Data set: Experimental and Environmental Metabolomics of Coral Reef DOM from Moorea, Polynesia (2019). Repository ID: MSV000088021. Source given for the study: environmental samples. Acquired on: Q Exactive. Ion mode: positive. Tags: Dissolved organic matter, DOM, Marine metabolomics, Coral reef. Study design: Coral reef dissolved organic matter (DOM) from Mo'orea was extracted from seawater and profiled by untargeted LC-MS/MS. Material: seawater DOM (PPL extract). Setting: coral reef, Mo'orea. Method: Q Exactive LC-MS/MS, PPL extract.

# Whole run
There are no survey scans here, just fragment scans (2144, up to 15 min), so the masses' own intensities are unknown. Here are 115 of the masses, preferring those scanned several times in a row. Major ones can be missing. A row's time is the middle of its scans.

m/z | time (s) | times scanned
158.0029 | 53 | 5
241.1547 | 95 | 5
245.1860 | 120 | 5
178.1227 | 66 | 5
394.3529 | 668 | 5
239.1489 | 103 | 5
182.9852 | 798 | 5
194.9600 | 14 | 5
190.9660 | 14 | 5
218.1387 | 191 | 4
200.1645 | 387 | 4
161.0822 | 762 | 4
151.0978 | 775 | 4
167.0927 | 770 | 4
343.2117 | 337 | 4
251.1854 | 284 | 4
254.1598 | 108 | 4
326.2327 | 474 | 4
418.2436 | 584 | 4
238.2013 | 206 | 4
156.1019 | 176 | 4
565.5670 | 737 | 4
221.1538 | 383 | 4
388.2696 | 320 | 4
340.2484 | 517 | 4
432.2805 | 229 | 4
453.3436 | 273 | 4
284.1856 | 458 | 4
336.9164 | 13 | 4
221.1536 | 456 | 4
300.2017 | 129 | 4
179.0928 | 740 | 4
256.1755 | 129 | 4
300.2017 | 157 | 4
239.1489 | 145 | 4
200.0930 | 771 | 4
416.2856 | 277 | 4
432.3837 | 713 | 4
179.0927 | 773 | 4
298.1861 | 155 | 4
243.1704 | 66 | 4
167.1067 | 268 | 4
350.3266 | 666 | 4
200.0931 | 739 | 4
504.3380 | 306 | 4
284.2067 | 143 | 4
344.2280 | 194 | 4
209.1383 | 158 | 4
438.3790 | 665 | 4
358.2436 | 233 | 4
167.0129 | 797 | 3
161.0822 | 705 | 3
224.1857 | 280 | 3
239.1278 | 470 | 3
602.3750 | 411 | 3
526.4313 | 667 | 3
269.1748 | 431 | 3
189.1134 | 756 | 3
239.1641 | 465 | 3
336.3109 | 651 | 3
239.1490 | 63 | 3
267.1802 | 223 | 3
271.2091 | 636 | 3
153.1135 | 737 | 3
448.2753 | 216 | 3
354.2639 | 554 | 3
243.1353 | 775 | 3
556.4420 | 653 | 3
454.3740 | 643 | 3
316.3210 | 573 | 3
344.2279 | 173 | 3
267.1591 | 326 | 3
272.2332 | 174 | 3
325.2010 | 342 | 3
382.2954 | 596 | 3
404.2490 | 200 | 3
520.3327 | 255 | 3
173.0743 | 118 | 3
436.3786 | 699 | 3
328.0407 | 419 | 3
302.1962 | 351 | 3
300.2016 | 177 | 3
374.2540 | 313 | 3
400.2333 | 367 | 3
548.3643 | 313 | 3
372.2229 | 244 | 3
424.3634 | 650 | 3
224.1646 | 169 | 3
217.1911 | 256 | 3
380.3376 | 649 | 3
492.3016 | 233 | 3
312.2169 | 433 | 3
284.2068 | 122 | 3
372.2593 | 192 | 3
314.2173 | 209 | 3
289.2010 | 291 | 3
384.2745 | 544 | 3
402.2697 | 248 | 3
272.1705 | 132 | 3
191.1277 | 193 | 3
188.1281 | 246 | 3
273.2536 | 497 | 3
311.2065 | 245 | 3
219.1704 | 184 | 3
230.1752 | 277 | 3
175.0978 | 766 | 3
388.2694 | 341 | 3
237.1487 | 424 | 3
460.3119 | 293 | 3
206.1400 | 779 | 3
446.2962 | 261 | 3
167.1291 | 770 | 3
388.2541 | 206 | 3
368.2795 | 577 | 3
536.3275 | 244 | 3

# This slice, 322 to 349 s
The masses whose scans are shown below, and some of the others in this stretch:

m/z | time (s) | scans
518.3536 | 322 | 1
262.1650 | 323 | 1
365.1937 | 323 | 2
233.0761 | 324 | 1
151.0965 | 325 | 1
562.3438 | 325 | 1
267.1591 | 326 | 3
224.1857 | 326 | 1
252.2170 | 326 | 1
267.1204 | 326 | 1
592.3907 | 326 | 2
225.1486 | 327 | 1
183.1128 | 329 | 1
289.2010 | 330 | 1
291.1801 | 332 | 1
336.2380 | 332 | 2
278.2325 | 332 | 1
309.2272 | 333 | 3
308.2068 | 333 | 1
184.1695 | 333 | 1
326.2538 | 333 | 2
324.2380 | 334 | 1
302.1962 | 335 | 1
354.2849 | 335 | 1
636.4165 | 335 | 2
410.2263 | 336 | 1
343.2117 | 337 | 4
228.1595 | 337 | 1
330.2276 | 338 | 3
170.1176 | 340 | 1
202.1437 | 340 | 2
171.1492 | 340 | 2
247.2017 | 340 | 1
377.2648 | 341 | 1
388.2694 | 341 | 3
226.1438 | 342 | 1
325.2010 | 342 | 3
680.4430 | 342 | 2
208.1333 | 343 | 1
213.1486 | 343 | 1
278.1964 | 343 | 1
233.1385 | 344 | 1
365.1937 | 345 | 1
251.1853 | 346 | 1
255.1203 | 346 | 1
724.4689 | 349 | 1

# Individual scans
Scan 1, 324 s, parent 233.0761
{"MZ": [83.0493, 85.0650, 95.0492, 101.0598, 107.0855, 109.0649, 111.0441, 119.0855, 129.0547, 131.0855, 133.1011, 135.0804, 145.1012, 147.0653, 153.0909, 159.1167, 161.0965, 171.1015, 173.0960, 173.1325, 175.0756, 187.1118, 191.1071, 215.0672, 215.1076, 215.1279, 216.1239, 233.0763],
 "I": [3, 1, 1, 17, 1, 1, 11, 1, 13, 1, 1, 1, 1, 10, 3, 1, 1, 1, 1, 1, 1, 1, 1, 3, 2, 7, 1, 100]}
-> By mass alone: 147.0653 C6H11O4+, 145.1012 C11H13+, 129.0547 C6H9O3+, 107.0855 C8H11+, 101.0598 C5H9O2+, 95.0492 C6H7O+.

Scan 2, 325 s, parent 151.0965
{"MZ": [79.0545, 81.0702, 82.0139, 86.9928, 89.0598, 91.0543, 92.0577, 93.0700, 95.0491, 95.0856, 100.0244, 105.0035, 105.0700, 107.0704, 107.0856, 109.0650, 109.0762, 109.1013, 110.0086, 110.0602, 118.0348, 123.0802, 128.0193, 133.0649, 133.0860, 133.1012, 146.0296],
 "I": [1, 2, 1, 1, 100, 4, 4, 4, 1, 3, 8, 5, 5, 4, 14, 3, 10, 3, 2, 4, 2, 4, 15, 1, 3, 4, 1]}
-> Likely Triethylene glycol, OCCOCCOCCO (C6H14O4, [M+H]+).
Chance of each structure for C6H14O4 [M+H]+:
- Triethylene glycol, OCCOCCOCCO 0.80
- not listed 0.20
Peaks:
- 89.0598 C4H9O2+ (C2H6O2 lost)

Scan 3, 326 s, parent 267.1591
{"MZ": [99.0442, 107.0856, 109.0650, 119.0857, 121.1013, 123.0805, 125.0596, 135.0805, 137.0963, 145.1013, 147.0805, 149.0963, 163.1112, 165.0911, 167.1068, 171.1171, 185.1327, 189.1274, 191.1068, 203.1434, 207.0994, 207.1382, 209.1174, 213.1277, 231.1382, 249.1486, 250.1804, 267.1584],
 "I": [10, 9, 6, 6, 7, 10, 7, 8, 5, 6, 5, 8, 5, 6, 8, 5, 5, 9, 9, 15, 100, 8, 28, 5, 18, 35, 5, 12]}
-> Composition C15H23O4+; not identified further.

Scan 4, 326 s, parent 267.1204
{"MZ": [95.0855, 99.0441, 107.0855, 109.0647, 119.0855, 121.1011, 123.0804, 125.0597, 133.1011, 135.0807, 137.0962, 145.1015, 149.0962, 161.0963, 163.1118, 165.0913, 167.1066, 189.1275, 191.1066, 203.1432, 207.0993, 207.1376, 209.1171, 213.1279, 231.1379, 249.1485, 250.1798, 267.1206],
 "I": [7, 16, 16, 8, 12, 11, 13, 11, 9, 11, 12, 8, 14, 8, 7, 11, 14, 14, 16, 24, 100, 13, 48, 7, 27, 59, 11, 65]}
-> Likely formula C12H20O5 ([M+Na]+, ion C12H20NaO5+). This scan alone may not settle the call.
Peaks:
- 267.1206 C12H20NaO5+ (precursor)
- 209.1171 C12H17O3+
- 207.0993 C10H16NaO3+ (C2H4O2 lost)
- 191.1066 C12H15O2+
- 167.1066 C10H15O2+
- 165.0913 C10H13O2+
- 163.1118 C11H15O+
- 161.0963 C11H13O+
- 149.0962 C10H13O+
- 145.1015 C11H13+
- 137.0962 C9H13O+
- 135.0807 C9H11O+
- 133.1011 C10H13+
- 125.0597 C7H9O2+
- 123.0804 C8H11O+
- 121.1011 C9H13+
- 119.0855 C9H11+
- 109.0647 C7H9O+
- 107.0855 C8H11+
- 99.0441 C5H7O2+
- 95.0855 C7H11+

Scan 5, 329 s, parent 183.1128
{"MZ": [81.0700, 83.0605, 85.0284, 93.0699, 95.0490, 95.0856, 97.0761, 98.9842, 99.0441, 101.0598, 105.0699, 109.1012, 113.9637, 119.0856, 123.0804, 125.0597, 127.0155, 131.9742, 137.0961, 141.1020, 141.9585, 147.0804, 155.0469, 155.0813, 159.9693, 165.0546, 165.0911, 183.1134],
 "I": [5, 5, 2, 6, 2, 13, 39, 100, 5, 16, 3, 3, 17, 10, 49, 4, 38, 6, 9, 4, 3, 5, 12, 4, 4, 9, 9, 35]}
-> Ion formula probably C9H15N2O2+. Some main peaks are unassigned, so the spectrum may be mixed.

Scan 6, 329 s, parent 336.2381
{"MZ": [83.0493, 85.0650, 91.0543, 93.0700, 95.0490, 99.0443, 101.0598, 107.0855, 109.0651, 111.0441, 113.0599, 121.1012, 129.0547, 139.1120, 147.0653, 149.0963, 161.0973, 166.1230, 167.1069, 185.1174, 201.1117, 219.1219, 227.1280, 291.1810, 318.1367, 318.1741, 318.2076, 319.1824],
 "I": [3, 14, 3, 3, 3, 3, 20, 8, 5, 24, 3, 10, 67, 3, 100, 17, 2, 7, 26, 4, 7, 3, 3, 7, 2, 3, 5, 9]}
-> Likely formula C16H30O6 ([M+NH4]+, ion C16H34NO6+).
Peaks:
- 291.1810 C14H27O6+ (C2H7N lost)
- 167.1069 C10H15O2+
- 166.1230 C10H16NO+
- 149.0963 C10H13O+
- 147.0653 C6H11O4+
- 129.0547 C6H9O3+
- 121.1012 C9H13+
- 111.0441 C6H7O2+
- 109.0651 C7H9O+
- 107.0855 C8H11+
- 101.0598 C5H9O2+
- 85.0650 C5H9O+

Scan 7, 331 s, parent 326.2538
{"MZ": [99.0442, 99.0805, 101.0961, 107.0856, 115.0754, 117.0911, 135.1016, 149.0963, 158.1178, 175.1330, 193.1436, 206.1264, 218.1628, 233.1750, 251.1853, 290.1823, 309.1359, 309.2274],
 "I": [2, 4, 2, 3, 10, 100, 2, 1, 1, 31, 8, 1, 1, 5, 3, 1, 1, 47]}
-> Tentatively PPG (5), CC(O)COC(C)COC(C)COC(C)COC(C)CO or a related isomer (C15H32O6, [M+NH4]+). Likely class: Organooxygen compounds.
Chance of each structure for C15H32O6 [M+NH4]+:
- PPG (5), CC(O)COC(C)COC(C)COC(C)COC(C)CO 0.33
- OCCCOCCCOCCCOCCCOCCCO 0.22
- CC(O)COCC(C)OCC(C)OCC(C)OCC(C)O (in silico) 0.06
- CC(O)COC(C)COCC(C)OCC(C)OCC(C)O 0.04
- CC(O)COCC(C)OC(C)COCC(C)OC(C)CO 0.03
- not listed 0.32
Peaks:
- 309.2274 C15H33O6+ (NH3 lost)
- 233.1750 C12H25O4+
- 193.1436 C9H21O4+
- 175.1330 C9H19O3+
- 117.0911 C6H13O2+
- 115.0754 C6H11O2+

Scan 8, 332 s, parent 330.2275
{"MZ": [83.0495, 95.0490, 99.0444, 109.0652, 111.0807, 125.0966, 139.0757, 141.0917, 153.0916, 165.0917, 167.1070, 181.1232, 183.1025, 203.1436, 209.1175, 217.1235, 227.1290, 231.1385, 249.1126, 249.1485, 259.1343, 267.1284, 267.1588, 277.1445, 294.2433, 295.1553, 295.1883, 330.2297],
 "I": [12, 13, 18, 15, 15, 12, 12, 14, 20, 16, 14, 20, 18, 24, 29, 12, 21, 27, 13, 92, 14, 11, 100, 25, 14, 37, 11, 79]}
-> By mass alone: 167.1070 C10H15O2+, 139.0757 C8H11O2+, 125.0966 C8H13O+, 111.0807 C7H11O+, 109.0652 C7H9O+, 99.0444 C5H7O2+, 95.0490 C6H7O+, 83.0495 C5H7O+.

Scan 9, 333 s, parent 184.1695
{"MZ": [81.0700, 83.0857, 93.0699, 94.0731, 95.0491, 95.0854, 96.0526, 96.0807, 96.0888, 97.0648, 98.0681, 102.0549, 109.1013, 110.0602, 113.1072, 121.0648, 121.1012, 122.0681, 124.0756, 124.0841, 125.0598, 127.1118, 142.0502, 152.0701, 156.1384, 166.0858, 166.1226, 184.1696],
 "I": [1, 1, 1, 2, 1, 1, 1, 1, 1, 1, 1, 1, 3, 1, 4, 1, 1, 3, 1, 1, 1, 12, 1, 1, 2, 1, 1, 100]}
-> Ion formula probably C11H22NO+.
Peaks:
- 184.1696 C11H22NO+ (precursor)
- 156.1384 C9H18NO+ (C2H4 lost)
- 127.1118 C8H15O+ (C3H7N lost)
- 121.1012 C9H13+
- 109.1013 C8H13+ (C3H9NO lost)
- 97.0648 C6H9O+ (C5H13N lost)
- 96.0807 C6H10N+ (C5H12O lost)
- 95.0854 C7H11+ (C4H11NO lost)
- 95.0491 C6H7O+
- 93.0699 C7H9+
- 83.0857 C6H11+
- 81.0700 C6H9+

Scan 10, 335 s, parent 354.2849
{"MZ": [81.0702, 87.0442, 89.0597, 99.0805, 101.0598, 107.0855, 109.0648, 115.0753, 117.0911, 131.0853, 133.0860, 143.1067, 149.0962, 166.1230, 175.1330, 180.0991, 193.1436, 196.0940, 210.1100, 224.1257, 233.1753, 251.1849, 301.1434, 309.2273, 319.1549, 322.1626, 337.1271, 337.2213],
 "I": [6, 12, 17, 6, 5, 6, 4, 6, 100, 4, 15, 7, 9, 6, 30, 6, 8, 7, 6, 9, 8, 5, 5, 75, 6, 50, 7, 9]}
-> Ion formula probably C17H40NO6+.
Peaks:
- 309.2273 C15H33O6+ (C2H7N lost)
- 251.1849 C12H27O5+
- 193.1436 C9H21O4+
- 175.1330 C9H19O3+
- 166.1230 C10H16NO+
- 149.0962 C10H13O+
- 143.1067 C8H15O2+
- 133.0860 C6H13O3+
- 117.0911 C6H13O2+
- 115.0753 C6H11O2+
- 107.0855 C8H11+
- 101.0598 C5H9O2+
- 99.0805 C6H11O+
- 89.0597 C4H9O2+
- 87.0442 C4H7O2+
- 81.0702 C6H9+

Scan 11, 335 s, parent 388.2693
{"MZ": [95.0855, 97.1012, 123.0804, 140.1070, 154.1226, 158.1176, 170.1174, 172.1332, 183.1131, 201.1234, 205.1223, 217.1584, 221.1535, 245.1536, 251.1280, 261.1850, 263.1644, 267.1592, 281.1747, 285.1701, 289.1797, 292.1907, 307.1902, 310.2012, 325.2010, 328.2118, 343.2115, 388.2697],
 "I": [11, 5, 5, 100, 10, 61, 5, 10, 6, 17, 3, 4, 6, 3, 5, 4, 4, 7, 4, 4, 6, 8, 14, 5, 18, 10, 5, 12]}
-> Ion formula probably C20H38NO6+. This scan alone may not settle the call.
Peaks:
- 388.2697 C20H38NO6+ (precursor)
- 343.2115 C18H31O6+ (C2H7N lost)
- 328.2118 C17H30NO5+ (C3H8O lost)
- 325.2010 C18H29O5+
- 310.2012 C17H28NO4+
- 307.1902 C18H27O4+
- 292.1907 C17H26NO3+
- 289.1797 C18H25O3+
- 261.1850 C17H25O2+
- 172.1332 C9H18NO2+
- 170.1174 C9H16NO2+
- 158.1176 C8H16NO2+
- 154.1226 C9H16NO+
- 123.0804 C8H11O+
- 97.1012 C7H13+
- 95.0855 C7H11+

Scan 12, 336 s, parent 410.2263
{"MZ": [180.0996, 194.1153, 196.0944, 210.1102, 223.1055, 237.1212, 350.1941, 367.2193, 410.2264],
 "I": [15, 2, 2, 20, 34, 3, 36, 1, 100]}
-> Likely formula C18H33N3O6 ([M+Na]+, ion C18H33N3NaO6+).
Peaks:
- 410.2264 C18H33N3NaO6+ (precursor)
- 350.1941 C17H29NNaO5+ (CH4N2O lost)
- 237.1212 C10H18N2NaO3+
- 223.1055 C9H16N2NaO3+
- 210.1102 C9H17NNaO3+
- 196.0944 C8H15NNaO3+
- 194.1153 C9H17NNaO2+
- 180.0996 C8H15NNaO2+

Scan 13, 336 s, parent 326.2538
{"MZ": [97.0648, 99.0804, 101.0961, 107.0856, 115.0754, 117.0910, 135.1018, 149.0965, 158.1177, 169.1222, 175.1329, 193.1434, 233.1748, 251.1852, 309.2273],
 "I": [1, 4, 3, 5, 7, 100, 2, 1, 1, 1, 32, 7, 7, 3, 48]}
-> Tentatively PPG (5), CC(O)COC(C)COC(C)COC(C)COC(C)CO or a related isomer (C15H32O6, [M+NH4]+). Likely class: Organooxygen compounds.
Chance of each structure for C15H32O6 [M+NH4]+:
- PPG (5), CC(O)COC(C)COC(C)COC(C)COC(C)CO 0.33
- OCCCOCCCOCCCOCCCOCCCO 0.22
- CC(O)COCC(C)OCC(C)OCC(C)OCC(C)O (in silico) 0.06
- CC(O)COC(C)COCC(C)OCC(C)OCC(C)O 0.04
- CC(O)COCC(C)OC(C)COCC(C)OC(C)CO 0.03
- not listed 0.32
Peaks:
- 309.2273 C15H33O6+ (NH3 lost)
- 233.1748 C12H25O4+
- 193.1434 C9H21O4+
- 175.1329 C9H19O3+
- 117.0910 C6H13O2+
- 115.0754 C6H11O2+
- 107.0856 C8H11+

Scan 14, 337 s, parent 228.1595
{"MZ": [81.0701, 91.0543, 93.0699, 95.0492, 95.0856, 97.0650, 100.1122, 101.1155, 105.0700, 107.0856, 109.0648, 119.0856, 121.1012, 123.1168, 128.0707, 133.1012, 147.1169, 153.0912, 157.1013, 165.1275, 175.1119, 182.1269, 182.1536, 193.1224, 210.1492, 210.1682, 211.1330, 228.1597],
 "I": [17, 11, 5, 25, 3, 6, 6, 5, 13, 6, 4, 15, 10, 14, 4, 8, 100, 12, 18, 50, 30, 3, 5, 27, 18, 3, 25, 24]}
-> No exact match. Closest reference: a known compound, NC(CCCCCC(=O)O)CCCCC(=O)O ([M+H]+ 246.1700), shifted by -18.0106 (-H2O). That gives C12H22NO3+. Treat the relationship as a lead only.
Peaks:
- 228.1597 C12H22NO3+ (precursor)
- 211.1330 C12H19O3+ (NH3 lost)
- 193.1224 C12H17O2+ (H2O + NH3 lost)
- 175.1119 C12H15O+ (2 H2O + NH3 lost)
- 165.1275 C11H17O+ (CH5NO2 lost)
- 157.1013 C12H13+
- 147.1169 C11H15+
- 133.1012 C10H13+
- 123.1168 C9H15+
- 121.1012 C9H13+
- 119.0856 C9H11+
- 109.0648 C7H9O+
- 107.0856 C8H11+
- 105.0700 C8H9+
- 97.0650 C6H9O+
- 95.0856 C7H11+
- 95.0492 C6H7O+
- 93.0699 C7H9+
- 91.0543 C7H7+
- 81.0701 C6H9+

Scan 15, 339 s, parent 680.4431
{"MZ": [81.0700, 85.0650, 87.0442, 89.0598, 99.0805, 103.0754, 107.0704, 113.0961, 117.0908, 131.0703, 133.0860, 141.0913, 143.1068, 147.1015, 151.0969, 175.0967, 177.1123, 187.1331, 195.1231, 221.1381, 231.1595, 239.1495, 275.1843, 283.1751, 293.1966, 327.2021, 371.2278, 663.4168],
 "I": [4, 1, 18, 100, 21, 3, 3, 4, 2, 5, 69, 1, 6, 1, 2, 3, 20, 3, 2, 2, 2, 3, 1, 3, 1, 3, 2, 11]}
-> Tentatively OCCOCCOCCOCCOCCOCCOCCCCOCCOCCOCCOCCOCCOCCOCCO or a related isomer (C30H62O15, [M+NH4]+). Likely class: Organooxygen compounds.
Peaks:
- 663.4168 C30H63O15+ (NH3 lost)
- 177.1123 C8H17O4+
- 143.1068 C8H15O2+
- 133.0860 C6H13O3+
- 131.0703 C6H11O3+
- 99.0805 C6H11O+
- 89.0598 C4H9O2+
- 87.0442 C4H7O2+
- 81.0700 C6H9+

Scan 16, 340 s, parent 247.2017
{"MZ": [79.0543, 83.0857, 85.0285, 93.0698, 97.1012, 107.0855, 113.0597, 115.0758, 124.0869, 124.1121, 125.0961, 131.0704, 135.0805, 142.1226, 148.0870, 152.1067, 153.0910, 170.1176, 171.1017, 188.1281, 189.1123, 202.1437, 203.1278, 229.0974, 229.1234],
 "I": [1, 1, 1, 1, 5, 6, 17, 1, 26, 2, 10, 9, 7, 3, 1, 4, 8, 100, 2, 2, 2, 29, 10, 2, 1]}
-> Ion formula probably C12H27N2O3+.
Peaks:
- 202.1437 C10H20NO3+ (C2H7N lost)
- 170.1176 C9H16NO2+
- 135.0805 C9H11O+
- 131.0704 C6H11O3+
- 125.0961 C8H13O+
- 113.0597 C6H9O2+
- 107.0855 C8H11+
- 97.1012 C7H13+

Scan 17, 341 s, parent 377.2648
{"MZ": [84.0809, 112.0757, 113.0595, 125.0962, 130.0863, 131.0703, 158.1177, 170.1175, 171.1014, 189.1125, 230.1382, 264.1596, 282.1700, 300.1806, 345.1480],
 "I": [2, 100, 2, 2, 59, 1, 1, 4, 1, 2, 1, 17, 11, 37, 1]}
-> Likely formula C18H36N2O6 ([M+H]+, ion C18H37N2O6+).
Chance of each structure for C18H36N2O6 [M+H]+:
- 4,7,13,16,21,24-hexaoxa-1,10-diazabicyclo[8.8.8]hexacosane, C1COCCN2CCOCCOCCN(CCO1)CCOCCOCC2 0.14
- CNC(=O)CCOCCCCOCCNC(=O)CCCOCCCOC 0.04
- CCCCOCCCC(=O)NCCOCCOCCNC(=O)COCC 0.03
- not listed 0.79
Peaks:
- 300.1806 C15H26NO5+
- 282.1700 C15H24NO4+
- 264.1596 C15H22NO3+
- 170.1175 C9H16NO2+
- 130.0863 C6H12NO2+
- 112.0757 C6H10NO+

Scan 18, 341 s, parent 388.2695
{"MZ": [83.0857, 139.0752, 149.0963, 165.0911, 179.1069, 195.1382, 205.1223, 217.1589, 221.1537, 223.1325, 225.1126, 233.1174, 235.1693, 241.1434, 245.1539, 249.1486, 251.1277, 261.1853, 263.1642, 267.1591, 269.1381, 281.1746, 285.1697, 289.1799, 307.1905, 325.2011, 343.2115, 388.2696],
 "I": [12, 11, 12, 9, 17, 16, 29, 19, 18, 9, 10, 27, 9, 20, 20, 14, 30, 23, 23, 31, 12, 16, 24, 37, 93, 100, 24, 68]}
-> Ion formula probably C20H38NO6+.
Peaks:
- 388.2696 C20H38NO6+ (precursor)
- 343.2115 C18H31O6+ (C2H7N lost)
- 325.2011 C18H29O5+
- 307.1905 C18H27O4+
- 289.1799 C18H25O3+
- 285.1697 C15H25O5+
- 261.1853 C17H25O2+
- 241.1434 C13H21O4+
- 205.1223 C13H17O2+
- 195.1382 C12H19O2+
- 179.1069 C11H15O2+
- 165.0911 C10H13O2+
- 149.0963 C10H13O+
- 139.0752 C8H11O2+
- 83.0857 C6H11+

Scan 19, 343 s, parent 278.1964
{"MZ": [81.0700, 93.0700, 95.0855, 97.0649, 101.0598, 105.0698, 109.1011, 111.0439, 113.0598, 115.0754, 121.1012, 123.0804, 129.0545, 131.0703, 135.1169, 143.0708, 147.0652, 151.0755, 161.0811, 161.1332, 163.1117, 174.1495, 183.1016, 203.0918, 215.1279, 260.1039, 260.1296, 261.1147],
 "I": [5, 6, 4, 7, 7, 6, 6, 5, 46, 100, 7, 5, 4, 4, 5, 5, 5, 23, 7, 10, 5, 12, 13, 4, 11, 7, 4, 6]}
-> Likely formula C13H24O5 ([M+NH4]+, ion C13H28NO5+). This scan alone may not settle the call.
Peaks:
- 215.1279 C11H19O4+
- 183.1016 C10H15O3+
- 174.1495 C9H20NO2+
- 163.1117 C11H15O+
- 161.1332 C12H17+
- 161.0811 C7H13O4+
- 151.0755 C9H11O2+
- 147.0652 C6H11O4+
- 143.0708 C7H11O3+
- 135.1169 C10H15+
- 131.0703 C6H11O3+
- 129.0545 C6H9O3+
- 123.0804 C8H11O+
- 121.1012 C9H13+
- 115.0754 C6H11O2+
- 113.0598 C6H9O2+
- 111.0439 C6H7O2+
- 109.1011 C8H13+
- 105.0698 C8H9+
- 101.0598 C5H9O2+
- 97.0649 C6H9O+
- 95.0855 C7H11+
- 93.0700 C7H9+
- 81.0700 C6H9+

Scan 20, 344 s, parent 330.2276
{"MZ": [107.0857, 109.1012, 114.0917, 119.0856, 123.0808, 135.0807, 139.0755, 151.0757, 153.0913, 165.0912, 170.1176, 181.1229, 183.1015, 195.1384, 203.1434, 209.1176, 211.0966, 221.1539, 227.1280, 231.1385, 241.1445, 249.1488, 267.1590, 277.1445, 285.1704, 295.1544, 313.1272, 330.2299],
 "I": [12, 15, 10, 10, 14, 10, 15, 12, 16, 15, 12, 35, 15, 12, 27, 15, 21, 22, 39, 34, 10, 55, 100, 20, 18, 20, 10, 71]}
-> Ranked ion formulas (unconfirmed): C17H32NO5+, score 0.77. The first would be C17H31NO5 as [M+H]+. Under C17H32NO5+: fragment formulas: 285.1704 C15H25O5+, 267.1590 C15H23O4+, 249.1488 C15H21O3+, 241.1445 C13H21O4+, 231.1385 C15H19O2+, 227.1280 C12H19O4+, 221.1539 C14H21O2+, 203.1434 C14H19O+, 195.1384 C12H19O2+, 183.1015 C10H15O3+, 181.1229 C11H17O2+, 170.1176 C9H16NO2+, 165.0912 C10H13O2+, 153.0913 C9H13O2+, 151.0757 C9H11O2+, 139.0755 C8H11O2+, 135.0807 C9H11O+, 123.0808 C8H11O+, 119.0856 C9H11+, 114.0917 C6H12NO+, 109.1012 C8H13+, 107.0857 C8H11+. Mass differences fit C2H7N to 285.1704.

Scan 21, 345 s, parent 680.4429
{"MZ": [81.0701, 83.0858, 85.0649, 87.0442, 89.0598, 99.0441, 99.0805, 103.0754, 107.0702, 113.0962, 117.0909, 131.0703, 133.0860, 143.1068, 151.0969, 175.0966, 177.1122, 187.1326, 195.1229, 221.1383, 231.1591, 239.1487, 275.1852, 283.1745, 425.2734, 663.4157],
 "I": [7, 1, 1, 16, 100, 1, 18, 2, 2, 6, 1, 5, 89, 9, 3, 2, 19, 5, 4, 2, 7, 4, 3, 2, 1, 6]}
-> Tentatively OCCOCCOCCOCCOCCOCCOCCCCOCCOCCOCCOCCOCCOCCOCCO or a related isomer (C30H62O15, [M+NH4]+). Likely class: Organooxygen compounds.
Peaks:
- 663.4157 C30H63O15+ (NH3 lost)
- 239.1487 C10H23O6+
- 231.1591 C12H23O4+
- 187.1326 C10H19O3+
- 177.1122 C8H17O4+
- 143.1068 C8H15O2+
- 133.0860 C6H13O3+
- 131.0703 C6H11O3+
- 113.0962 C7H13O+
- 99.0805 C6H11O+
- 89.0598 C4H9O2+
- 87.0442 C4H7O2+
- 81.0701 C6H9+

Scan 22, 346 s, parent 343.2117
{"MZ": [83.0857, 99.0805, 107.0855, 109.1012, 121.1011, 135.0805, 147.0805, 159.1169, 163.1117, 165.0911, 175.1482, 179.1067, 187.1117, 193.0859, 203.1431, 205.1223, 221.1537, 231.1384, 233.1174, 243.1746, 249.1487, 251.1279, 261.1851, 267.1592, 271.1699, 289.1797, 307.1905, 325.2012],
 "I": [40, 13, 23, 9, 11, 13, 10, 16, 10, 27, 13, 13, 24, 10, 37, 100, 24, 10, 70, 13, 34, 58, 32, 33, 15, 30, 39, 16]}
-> Ion formula probably C18H31O6+.
Peaks:
- 325.2012 C18H29O5+ (H2O lost)
- 307.1905 C18H27O4+ (2 H2O lost)
- 289.1797 C18H25O3+ (3 H2O lost)
- 271.1699 C18H23O2+
- 267.1592 C15H23O4+ (C3H8O2 lost)
- 261.1851 C17H25O2+
- 249.1487 C15H21O3+
- 243.1746 C17H23O+
- 231.1384 C15H19O2+
- 221.1537 C14H21O2+
- 187.1117 C13H15O+
- 179.1067 C11H15O2+
- 175.1482 C13H19+
- 165.0911 C10H13O2+
- 163.1117 C11H15O+
- 159.1169 C12H15+
- 147.0805 C10H11O+
- 135.0805 C9H11O+
- 121.1011 C9H13+
- 109.1012 C8H13+
- 107.0855 C8H11+
- 99.0805 C6H11O+
- 83.0857 C6H11+

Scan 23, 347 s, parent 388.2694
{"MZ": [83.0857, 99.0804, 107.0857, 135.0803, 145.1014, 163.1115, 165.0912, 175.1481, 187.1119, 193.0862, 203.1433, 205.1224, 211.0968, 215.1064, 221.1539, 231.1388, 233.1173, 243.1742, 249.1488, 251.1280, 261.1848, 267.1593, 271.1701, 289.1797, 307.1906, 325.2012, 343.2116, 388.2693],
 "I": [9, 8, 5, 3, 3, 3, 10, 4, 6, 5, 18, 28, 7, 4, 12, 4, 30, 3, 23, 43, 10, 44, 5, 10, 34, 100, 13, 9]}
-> Ion formula probably C20H38NO6+.
Peaks:
- 388.2693 C20H38NO6+ (precursor)
- 343.2116 C18H31O6+ (C2H7N lost)
- 325.2012 C18H29O5+
- 307.1906 C18H27O4+
- 289.1797 C18H25O3+
- 271.1701 C18H23O2+
- 261.1848 C17H25O2+
- 211.0968 C11H15O4+
- 205.1224 C13H17O2+
- 203.1433 C14H19O+
- 193.0862 C11H13O3+
- 187.1119 C13H15O+
- 165.0912 C10H13O2+
- 107.0857 C8H11+
- 99.0804 C6H11O+
- 83.0857 C6H11+

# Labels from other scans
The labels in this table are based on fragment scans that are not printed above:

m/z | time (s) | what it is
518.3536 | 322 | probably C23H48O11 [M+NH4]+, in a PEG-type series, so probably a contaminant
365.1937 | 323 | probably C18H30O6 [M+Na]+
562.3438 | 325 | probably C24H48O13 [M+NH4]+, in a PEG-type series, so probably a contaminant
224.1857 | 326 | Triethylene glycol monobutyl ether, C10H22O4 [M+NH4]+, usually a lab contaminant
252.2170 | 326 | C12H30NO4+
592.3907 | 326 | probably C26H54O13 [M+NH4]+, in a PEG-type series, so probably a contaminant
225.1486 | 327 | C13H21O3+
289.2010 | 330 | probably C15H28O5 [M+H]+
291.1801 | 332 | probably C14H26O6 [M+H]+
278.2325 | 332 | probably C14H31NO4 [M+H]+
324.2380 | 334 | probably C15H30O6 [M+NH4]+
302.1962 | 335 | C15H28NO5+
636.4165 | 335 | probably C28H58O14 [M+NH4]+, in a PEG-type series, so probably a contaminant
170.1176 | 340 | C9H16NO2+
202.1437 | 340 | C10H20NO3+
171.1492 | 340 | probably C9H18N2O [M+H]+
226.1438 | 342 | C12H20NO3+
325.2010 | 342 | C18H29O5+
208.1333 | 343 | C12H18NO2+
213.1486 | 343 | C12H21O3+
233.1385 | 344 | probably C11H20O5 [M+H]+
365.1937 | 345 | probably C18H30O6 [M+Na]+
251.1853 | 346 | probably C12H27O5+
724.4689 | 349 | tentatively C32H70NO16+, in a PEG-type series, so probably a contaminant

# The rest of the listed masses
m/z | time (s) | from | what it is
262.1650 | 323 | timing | probably [M+NH4]+ of the molecule that gives 267.1204 (C12H20O5)
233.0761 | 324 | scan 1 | unknown
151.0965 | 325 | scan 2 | likely Triethylene glycol, C6H14O4 [M+H]+, usually a lab contaminant
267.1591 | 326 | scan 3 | probably C15H23O4+
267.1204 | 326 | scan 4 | probably C12H20O5 [M+Na]+
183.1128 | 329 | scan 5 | tentatively C9H15N2O2+ (the spectrum may be mixed)
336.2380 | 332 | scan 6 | probably C16H30O6 [M+NH4]+
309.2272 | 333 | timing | probably [M+H]+ of the molecule that gives 326.2538 (tentatively PPG (5) or an isomer), usually a lab contaminant
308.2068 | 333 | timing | probably [M+NH4]+ of the molecule that gives 291.1801 (C14H26O6)
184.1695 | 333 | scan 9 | tentatively C11H22NO+
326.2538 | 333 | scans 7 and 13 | tentatively PPG (5) or an isomer, C15H32O6 [M+NH4]+, usually a lab contaminant
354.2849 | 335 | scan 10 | tentatively C17H40NO6+
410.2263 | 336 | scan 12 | probably C18H33N3O6 [M+Na]+
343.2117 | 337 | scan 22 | tentatively C18H31O6+
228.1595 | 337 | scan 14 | C12H22NO3+
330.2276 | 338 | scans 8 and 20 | unknown
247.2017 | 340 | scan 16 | tentatively C12H27N2O3+
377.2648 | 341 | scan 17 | probably C18H36N2O6 [M+H]+
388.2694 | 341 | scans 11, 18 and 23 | tentatively C20H38NO6+
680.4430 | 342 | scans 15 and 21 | tentatively OCCOCCOCCOCCOCCOCCOCCCCOCCOCCOCCOCCOCCOCCOCCO or an isomer, C30H62O15 [M+NH4]+, usually a lab contaminant
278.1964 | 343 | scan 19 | probably C13H24O5 [M+NH4]+
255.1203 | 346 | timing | probably [M+Na]+ of the molecule that gives 233.1385 (C11H20O5)

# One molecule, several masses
- At 326 s, 2 masses probably come from one molecule, C12H20O5: 267.1204 [M+Na]+ and 262.1650 [M+NH4]+.
- At 332 s, 2 masses probably come from one molecule, C14H26O6: 291.1801 [M+H]+ and 308.2068 [M+NH4]+.
- At 333 s, 2 masses probably come from one molecule, tentatively PPG (5) or an isomer (C15H32O6), usually a lab contaminant: 326.2538 [M+NH4]+ and 309.2272 [M+H]+.
- At 344 s, 2 masses probably come from one molecule, C11H20O5: 233.1385 [M+H]+ and 255.1203 [M+Na]+.